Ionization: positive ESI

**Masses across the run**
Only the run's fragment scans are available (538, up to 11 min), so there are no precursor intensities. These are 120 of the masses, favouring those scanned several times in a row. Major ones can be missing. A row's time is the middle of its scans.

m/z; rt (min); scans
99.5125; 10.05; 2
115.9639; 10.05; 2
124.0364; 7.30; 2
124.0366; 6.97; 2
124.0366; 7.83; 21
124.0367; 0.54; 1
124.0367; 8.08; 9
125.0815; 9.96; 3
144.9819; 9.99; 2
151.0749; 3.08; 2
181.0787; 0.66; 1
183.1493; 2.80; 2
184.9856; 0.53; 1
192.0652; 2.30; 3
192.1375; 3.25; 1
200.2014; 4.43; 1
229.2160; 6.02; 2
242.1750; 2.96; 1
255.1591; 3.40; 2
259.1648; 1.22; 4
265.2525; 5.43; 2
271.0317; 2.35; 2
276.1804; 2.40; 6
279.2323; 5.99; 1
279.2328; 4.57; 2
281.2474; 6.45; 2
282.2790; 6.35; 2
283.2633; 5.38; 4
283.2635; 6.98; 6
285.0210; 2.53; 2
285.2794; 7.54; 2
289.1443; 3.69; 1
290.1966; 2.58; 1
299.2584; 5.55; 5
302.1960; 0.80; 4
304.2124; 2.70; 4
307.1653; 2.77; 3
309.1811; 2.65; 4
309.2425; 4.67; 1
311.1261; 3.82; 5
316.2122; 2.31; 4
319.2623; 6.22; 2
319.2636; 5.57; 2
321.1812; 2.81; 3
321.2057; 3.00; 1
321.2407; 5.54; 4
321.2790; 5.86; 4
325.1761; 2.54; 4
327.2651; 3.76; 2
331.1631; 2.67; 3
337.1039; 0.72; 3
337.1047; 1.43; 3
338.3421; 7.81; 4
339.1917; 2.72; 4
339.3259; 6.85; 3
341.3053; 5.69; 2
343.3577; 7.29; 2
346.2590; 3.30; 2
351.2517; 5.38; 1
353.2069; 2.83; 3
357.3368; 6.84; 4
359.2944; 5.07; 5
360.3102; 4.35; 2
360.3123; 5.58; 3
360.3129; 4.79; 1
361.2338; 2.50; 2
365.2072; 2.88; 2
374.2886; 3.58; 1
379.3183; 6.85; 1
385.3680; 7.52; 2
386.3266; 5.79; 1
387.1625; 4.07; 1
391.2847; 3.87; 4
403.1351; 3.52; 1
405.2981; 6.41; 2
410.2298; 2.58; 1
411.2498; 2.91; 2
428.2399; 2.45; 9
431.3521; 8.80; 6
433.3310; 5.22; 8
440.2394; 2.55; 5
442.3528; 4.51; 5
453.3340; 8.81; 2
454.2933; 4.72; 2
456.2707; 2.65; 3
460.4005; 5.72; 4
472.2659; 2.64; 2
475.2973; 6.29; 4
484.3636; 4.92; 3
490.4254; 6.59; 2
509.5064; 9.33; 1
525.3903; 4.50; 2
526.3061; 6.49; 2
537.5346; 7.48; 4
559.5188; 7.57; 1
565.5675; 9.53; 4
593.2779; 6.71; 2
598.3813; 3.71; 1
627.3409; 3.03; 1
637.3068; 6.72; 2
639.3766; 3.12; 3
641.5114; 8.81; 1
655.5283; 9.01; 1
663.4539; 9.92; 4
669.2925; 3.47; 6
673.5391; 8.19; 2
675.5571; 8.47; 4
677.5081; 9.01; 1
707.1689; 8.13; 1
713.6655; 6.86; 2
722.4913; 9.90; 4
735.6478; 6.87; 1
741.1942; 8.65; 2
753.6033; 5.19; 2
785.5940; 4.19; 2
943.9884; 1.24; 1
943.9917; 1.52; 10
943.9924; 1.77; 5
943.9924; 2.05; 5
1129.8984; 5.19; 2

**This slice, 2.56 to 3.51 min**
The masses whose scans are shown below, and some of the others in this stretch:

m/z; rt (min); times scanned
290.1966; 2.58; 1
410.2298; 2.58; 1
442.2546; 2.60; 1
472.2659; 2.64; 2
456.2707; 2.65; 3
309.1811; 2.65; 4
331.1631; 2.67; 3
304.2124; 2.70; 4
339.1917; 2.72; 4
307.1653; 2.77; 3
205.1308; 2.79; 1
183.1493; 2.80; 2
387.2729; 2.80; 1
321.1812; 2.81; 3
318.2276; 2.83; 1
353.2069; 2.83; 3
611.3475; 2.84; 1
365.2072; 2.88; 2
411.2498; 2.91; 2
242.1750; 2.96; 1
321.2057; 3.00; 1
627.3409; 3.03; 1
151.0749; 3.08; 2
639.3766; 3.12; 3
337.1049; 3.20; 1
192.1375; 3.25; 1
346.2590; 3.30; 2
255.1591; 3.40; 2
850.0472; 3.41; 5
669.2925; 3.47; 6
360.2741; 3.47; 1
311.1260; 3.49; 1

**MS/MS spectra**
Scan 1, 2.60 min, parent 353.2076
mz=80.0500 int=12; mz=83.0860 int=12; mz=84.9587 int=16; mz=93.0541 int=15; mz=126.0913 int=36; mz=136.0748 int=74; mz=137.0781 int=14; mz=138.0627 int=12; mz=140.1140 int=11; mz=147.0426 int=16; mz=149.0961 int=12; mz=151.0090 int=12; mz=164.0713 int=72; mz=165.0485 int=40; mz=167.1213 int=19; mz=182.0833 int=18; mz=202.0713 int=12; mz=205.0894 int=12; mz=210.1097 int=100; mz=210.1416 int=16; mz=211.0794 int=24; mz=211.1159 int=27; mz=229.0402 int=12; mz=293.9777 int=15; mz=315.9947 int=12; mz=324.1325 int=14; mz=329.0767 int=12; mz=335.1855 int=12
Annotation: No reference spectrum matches. No formula scored well. By mass alone: 93.0541 C3H9O3+, 83.0860 C6H11+, 80.0500 C5H6N+.

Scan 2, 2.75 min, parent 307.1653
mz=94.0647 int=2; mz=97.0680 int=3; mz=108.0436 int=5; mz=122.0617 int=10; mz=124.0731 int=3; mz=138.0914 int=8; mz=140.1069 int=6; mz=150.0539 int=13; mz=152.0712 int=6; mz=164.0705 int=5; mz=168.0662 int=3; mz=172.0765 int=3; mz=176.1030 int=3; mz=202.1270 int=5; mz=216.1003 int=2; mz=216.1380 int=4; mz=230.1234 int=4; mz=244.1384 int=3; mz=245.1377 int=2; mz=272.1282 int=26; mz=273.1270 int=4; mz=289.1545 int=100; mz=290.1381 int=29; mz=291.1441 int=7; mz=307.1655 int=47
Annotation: Likely formula C16H22N2O4 ([M+H]+, ion C16H23N2O4+).
Fragment ions:
  108.0436 C6H6NO+
  138.0914 C8H12NO+
  140.1069 C8H14NO+
  150.0539 C8H8NO2+
  152.0712 C8H10NO2+
  164.0705 C9H10NO2+
  272.1282 C16H18NO3+
  289.1545 C16H21N2O3+
  290.1381 C16H20NO4+
  307.1655 C16H23N2O4+ precursor

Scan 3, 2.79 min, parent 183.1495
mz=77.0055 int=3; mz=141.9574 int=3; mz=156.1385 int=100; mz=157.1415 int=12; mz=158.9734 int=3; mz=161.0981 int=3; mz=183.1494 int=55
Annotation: Likely formula C10H18N2O ([M+H]+, ion C10H19N2O+). This scan alone may not settle the call.
Fragment ions:
  156.1385 C9H18NO+
  183.1494 C10H19N2O+ precursor

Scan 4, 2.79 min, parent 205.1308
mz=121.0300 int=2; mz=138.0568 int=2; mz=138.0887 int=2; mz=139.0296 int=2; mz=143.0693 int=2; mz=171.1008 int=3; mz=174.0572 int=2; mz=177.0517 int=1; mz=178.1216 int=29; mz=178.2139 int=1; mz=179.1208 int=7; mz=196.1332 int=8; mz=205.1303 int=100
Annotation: Appears at about the same time as scan 3, and the two masses fit one molecule, C10H18N2O, as [M+H]+ there and [M+Na]+ here. That would make the ion C10H18N2NaO+.

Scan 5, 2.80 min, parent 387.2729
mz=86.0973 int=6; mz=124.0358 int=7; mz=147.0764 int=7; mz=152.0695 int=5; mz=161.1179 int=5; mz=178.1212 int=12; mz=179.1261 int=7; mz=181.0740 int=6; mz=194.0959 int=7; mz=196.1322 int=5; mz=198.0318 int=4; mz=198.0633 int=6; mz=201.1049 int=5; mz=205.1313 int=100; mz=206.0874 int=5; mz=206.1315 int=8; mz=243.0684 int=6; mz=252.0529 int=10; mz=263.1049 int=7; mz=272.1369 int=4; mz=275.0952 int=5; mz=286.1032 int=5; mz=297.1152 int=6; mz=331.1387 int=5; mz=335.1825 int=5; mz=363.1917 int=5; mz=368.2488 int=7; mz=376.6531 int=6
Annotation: Elutes with scan 3, and together they fit one molecule, C10H18N2O, as [M+H]+ there and [2M+Na]+ here. That would make the ion C20H36N4NaO2+.
Fragment ions:
  86.0973 C5H12N+
  152.0695 C8H10NO2+
  179.1261 C7H16N4Na+
  194.0959 C14H12N+
  196.1322 C11H18NO2+
  205.1313 C10H18N2NaO+
  272.1369 C13H19N3NaO2+

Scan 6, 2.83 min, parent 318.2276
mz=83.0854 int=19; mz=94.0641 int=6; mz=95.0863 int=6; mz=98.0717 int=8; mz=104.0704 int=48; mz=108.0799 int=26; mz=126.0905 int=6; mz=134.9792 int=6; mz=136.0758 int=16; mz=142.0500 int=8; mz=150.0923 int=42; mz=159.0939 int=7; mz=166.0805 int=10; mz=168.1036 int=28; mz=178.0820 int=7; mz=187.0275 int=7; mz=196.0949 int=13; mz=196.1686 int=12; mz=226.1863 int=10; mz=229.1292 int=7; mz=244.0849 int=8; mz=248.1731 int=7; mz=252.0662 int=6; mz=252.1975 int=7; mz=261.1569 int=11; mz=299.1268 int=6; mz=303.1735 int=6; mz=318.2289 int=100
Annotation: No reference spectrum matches. No formula scored well. By mass alone: 104.0704 C4H10NO2+, 95.0863 C7H11+, 83.0854 C6H11+.

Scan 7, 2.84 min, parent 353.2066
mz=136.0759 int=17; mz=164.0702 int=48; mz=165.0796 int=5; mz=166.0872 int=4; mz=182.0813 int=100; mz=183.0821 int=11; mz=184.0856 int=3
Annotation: Tentative composition C18H29N2O5+.
Fragment ions:
  136.0759 C8H10NO+
  164.0702 C9H10NO2+
  182.0813 C9H12NO3+

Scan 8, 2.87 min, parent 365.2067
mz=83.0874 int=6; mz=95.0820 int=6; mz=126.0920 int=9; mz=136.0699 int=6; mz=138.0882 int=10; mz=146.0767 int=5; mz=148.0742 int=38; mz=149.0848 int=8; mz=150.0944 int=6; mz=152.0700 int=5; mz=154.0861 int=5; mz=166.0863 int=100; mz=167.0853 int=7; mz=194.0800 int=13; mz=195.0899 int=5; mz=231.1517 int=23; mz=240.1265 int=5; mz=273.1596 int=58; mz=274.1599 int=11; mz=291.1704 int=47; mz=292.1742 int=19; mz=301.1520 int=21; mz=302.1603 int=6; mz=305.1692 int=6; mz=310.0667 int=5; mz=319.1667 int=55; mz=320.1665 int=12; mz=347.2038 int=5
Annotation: Tentative composition C19H29N2O5+.
Fragment ions:
  126.0920 C7H12NO+
  152.0700 C8H10NO2+
  154.0861 C8H12NO2+
  166.0863 C9H12NO2+
  167.0853 C13H11+
  194.0800 C10H12NO3+
  273.1596 C16H21N2O2+
  291.1704 C16H23N2O3+
  319.1667 C17H23N2O4+

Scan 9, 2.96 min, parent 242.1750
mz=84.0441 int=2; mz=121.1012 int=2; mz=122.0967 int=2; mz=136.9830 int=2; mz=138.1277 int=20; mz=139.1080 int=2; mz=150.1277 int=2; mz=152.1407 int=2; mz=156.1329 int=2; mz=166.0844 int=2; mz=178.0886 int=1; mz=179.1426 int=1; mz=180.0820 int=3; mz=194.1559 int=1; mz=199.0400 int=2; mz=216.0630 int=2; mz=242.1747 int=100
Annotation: Tentative composition C13H24NO3+.
Fragment ions:
  84.0441 C4H6NO+
  121.1012 C9H13+
  122.0967 C8H12N+
  138.1277 C9H16N+
  150.1277 C10H16N+
  179.1426 C12H19O+
  242.1747 C13H24NO3+ precursor

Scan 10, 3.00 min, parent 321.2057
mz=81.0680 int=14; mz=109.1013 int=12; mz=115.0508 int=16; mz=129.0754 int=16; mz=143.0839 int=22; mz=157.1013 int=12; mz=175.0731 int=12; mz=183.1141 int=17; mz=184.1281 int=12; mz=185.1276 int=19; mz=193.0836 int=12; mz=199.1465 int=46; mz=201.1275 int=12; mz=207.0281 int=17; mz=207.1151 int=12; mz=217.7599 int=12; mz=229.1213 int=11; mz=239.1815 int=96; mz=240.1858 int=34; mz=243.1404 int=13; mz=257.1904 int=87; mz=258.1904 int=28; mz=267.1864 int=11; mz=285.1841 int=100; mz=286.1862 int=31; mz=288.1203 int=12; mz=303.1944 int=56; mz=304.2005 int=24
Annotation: Ion formula C19H29O4+; adduct and structure open.

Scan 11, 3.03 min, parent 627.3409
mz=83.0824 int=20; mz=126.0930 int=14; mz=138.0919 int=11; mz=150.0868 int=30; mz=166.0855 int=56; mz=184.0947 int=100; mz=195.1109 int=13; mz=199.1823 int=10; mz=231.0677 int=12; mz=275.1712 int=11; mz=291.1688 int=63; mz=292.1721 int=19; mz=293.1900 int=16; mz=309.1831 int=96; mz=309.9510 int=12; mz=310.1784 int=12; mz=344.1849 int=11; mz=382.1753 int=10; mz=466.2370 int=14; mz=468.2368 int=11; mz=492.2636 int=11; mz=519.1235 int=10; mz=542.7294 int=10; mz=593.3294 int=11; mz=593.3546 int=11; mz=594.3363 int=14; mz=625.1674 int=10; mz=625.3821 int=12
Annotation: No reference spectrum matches. No formula scored well. Neutral losses: H2S to 593.3546. By mass alone: 138.0919 C8H12NO+.

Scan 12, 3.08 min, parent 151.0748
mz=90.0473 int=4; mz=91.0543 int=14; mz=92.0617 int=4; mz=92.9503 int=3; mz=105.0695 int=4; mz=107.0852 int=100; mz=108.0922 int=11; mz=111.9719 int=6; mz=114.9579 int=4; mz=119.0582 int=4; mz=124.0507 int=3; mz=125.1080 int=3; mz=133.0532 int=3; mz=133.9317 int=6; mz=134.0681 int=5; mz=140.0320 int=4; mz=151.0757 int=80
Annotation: Likely formula C9H10O2 ([M+H]+, ion C9H11O2+). This scan alone may not settle the call.
Fragment ions:
  91.0543 C7H7+
  105.0695 C8H9+
  107.0852 C8H11+
  151.0757 C9H11O2+ precursor
Candidates for C9H10O2 [M+H]+, with the chance of each:
  3,4-Dimethylbenzoic acid, Cc1ccc(C(=O)O)cc1C: 9%
  3,5-dimethylbenzoic acid, Cc1cc(C)cc(C(=O)O)c1: 5%
  something else: 86%

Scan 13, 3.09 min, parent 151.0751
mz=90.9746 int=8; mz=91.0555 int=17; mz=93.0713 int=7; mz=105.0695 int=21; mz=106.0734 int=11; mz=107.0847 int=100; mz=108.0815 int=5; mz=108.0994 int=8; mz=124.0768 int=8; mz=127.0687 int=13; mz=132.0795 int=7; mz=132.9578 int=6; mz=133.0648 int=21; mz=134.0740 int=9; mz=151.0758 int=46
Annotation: Likely formula C9H10O2 ([M+H]+, ion C9H11O2+). This scan alone may not settle the call.
Fragment ions:
  105.0695 C8H9+
  107.0847 C8H11+
  133.0648 C9H9O+
  151.0758 C9H11O2+ precursor
Candidates for C9H10O2 [M+H]+, with the chance of each:
  3,4-Dimethylbenzoic acid, Cc1ccc(C(=O)O)cc1C: 9%
  3,5-dimethylbenzoic acid, Cc1cc(C)cc(C(=O)O)c1: 5%
  something else: 86%

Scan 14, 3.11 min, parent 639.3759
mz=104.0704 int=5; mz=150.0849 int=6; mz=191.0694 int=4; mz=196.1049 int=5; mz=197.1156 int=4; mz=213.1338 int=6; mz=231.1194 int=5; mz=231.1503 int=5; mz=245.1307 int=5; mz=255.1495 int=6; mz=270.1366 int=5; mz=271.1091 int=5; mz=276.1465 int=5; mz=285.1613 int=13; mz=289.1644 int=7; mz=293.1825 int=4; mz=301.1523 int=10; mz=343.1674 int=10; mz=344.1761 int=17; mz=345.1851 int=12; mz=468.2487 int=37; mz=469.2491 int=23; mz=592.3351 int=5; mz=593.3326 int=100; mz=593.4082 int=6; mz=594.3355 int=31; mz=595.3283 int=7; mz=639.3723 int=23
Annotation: Likely formula C35H50N4O7 ([M+H]+, ion C35H51N4O7+). Class: Tetrapyrroles and derivatives. This scan alone may not settle the call.
Fragment ions:
  104.0704 C4H10NO2+
  191.0694 C11H11O3+
  213.1338 C9H17N4O2+
  231.1503 C14H19N2O+
  245.1307 C19H17+
  255.1495 C16H19N2O+
  271.1091 C15H15N2O3+
  285.1613 C17H21N2O2+
  293.1825 C11H25N4O5+
  344.1761 C22H22N3O+
  345.1851 C24H25O2+
  468.2487 C26H34N3O5+
  592.3351 C34H46N3O6+
  593.3326 C33H45N4O6+
  639.3723 C35H51N4O7+ precursor

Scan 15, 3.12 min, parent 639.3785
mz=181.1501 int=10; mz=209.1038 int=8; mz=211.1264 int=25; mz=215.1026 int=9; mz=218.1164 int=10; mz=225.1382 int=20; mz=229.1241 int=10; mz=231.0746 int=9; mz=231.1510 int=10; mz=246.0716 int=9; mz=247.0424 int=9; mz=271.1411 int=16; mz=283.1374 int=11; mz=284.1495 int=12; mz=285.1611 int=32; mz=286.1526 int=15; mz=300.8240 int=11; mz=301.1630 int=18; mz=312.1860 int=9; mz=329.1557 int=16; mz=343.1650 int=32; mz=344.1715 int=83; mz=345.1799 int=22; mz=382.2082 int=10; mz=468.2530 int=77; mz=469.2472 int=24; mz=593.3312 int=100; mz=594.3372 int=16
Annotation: Likely formula C35H50N4O7 ([M+H]+, ion C35H51N4O7+). Class: Tetrapyrroles and derivatives. This scan alone may not settle the call.
Fragment ions:
  209.1038 C9H13N4O2+
  215.1026 C9H15N2O4+
  218.1164 C13H16NO2+
  225.1382 C15H17N2+
  231.0746 C12H11N2O3+
  246.0716 C8H12N3O6+
  284.1495 C14H22NO5+
  285.1611 C17H21N2O2+
  286.1526 C13H22N2O5+•
  329.1557 C14H23N3O6+•
  343.1650 C19H23N2O4+
  344.1715 C16H26NO7+
  345.1799 C19H25N2O4+
  468.2530 C28H36O6+•
  469.2472 C25H33N4O5+
  593.3312 C33H45N4O6+

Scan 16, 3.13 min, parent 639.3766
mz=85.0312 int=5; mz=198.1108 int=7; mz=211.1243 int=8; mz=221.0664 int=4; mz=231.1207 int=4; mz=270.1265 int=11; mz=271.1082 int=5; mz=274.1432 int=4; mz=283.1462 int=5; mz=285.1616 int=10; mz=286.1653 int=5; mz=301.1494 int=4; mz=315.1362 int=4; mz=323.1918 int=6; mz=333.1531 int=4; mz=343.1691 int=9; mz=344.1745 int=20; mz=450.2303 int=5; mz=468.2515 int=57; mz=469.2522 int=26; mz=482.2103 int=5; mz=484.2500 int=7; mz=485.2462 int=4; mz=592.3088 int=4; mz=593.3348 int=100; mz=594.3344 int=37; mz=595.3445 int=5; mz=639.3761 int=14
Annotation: Likely formula C35H50N4O7 ([M+H]+, ion C35H51N4O7+). Class: Tetrapyrroles and derivatives.
Fragment ions:
  270.1265 C20H16N+
  271.1082 C15H15N2O3+
  274.1432 C16H20NO3+
  283.1462 C22H19+
  285.1616 C22H21+
  286.1653 C14H24NO5+
  301.1494 C12H21N4O5+
  323.1918 C12H27N4O6+
  343.1691 C24H23O2+
  344.1745 C22H22N3O+
  468.2515 C26H34N3O5+
  593.3348 C33H45N4O6+
  595.3445 C33H47N4O6+
  639.3761 C35H51N4O7+ precursor

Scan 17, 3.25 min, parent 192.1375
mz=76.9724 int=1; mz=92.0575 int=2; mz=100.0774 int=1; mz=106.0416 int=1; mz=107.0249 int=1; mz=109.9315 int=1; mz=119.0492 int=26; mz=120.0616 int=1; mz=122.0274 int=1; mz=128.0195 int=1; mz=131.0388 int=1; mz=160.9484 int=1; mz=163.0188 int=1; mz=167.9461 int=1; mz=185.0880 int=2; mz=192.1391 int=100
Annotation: Tentative composition C12H18NO+. Class: Benzene and substituted derivatives.
Fragment ions:
  119.0492 C8H7O+
  192.1391 C12H18NO+ precursor

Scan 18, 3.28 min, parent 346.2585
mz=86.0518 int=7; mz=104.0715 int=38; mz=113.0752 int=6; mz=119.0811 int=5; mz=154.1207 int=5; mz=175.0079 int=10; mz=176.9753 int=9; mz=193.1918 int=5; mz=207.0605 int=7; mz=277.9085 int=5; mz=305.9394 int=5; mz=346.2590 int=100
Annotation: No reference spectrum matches. No formula scored well. By mass alone: 119.0811 C4H11N2O2+, 104.0715 C4H10NO2+.

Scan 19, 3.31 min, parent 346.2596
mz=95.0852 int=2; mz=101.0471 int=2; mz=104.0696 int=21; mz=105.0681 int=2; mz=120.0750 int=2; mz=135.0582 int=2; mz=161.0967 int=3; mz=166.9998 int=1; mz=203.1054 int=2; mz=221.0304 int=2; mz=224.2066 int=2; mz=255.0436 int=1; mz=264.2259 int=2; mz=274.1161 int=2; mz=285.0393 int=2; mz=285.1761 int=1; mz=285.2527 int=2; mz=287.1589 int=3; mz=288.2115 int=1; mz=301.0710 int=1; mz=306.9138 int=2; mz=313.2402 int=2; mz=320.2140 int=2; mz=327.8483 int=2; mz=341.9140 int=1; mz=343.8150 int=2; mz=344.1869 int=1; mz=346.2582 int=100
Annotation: Tentative composition C18H36NO5+.
Fragment ions:
  95.0852 C7H11+
  104.0696 C4H10NO2+
  161.0967 C11H13O+
  346.2582 C18H36NO5+ precursor

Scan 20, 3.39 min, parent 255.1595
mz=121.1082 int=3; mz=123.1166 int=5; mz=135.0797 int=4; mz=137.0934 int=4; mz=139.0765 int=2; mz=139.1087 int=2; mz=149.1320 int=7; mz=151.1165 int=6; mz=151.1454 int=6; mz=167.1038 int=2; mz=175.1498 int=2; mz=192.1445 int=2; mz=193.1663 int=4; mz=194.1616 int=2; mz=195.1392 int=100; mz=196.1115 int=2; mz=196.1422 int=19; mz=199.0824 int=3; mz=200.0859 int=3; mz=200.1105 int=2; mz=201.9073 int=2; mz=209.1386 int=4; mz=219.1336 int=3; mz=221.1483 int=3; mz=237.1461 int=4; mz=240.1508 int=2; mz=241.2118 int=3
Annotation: Tentative composition C14H23O4+. This scan alone may not settle the call.

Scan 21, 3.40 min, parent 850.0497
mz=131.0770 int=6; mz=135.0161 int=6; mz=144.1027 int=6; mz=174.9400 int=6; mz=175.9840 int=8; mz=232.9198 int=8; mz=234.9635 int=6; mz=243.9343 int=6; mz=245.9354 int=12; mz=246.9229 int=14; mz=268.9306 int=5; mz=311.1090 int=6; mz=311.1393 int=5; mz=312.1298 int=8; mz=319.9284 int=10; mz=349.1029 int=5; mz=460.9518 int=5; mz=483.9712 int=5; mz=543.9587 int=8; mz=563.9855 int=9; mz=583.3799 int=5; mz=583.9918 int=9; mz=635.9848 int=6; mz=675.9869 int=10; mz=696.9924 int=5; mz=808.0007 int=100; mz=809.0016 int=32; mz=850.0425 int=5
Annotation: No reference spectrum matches. No formula scored well. Neutral losses: C3H6 to 808.0007. By mass alone: 144.1027 C7H14NO2+.

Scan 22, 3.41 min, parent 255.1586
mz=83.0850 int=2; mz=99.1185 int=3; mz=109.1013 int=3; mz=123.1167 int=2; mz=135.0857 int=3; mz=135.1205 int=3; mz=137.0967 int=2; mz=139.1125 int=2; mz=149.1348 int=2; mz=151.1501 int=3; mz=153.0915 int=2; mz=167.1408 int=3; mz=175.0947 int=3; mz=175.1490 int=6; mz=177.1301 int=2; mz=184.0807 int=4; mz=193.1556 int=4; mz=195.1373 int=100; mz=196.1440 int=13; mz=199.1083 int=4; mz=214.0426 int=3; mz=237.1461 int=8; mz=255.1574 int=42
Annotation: Likely formula C14H22O4 ([M+H]+, ion C14H23O4+). This scan alone may not settle the call.
Fragment ions:
  175.1490 C13H19+
  195.1373 C12H19O2+
  255.1574 C14H23O4+ precursor

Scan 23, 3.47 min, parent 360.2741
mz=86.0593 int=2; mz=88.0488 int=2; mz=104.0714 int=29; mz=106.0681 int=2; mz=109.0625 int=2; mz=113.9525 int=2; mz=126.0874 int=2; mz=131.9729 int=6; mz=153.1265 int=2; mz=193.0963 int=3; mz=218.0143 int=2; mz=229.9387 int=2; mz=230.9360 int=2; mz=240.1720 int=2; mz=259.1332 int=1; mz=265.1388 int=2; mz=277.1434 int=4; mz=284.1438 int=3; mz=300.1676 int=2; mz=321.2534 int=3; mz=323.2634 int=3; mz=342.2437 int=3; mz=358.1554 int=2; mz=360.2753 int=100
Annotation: Tentative composition C19H38NO5+.
Fragment ions:
  86.0593 C4H8NO+
  104.0714 C4H10NO2+
  153.1265 C10H17O+
  360.2753 C19H38NO5+ precursor

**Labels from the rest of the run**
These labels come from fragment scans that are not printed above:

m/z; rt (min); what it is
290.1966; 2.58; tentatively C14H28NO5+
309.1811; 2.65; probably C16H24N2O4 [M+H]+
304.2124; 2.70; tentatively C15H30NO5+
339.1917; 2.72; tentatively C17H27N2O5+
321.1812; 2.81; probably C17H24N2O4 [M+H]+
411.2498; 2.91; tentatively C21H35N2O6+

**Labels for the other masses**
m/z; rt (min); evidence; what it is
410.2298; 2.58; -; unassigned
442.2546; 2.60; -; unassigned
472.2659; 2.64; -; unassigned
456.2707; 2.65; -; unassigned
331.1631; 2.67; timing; probably [M+Na]+ of the molecule that gives 309.1811 (C16H24N2O4)
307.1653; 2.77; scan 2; probably C16H22N2O4 [M+H]+
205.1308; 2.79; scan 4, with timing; probably [M+Na]+ of the molecule that gives 183.1493 (C10H18N2O)
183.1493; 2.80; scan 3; probably C10H18N2O [M+H]+
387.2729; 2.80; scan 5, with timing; probably [2M+Na]+ of the molecule that gives 183.1493 (C10H18N2O)
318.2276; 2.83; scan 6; unassigned
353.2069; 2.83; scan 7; tentatively C18H29N2O5+
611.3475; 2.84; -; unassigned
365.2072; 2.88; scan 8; tentatively C19H29N2O5+
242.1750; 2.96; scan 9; tentatively C13H24NO3+
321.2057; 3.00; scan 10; probably C19H29O4+
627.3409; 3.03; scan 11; unassigned
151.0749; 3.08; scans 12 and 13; probably C9H10O2 [M+H]+
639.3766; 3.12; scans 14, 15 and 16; probably C35H50N4O7 [M+H]+
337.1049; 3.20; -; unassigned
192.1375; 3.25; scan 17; tentatively C12H18NO+
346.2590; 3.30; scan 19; tentatively C18H36NO5+
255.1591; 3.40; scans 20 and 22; probably C14H22O4 [M+H]+
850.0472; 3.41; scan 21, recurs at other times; unassigned (perhaps background, or a peak's tail)
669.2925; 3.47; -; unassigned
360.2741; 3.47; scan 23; tentatively C19H38NO5+
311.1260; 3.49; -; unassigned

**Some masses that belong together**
- At 2.65 min, 2 masses probably come from one molecule, C16H24N2O4: 309.1811 [M+H]+ and 331.1631 [M+Na]+.
- At 2.80 min, 3 masses probably come from one molecule, C10H18N2O: 183.1493 [M+H]+, 205.1308 [M+Na]+ and 387.2729 [2M+Na]+.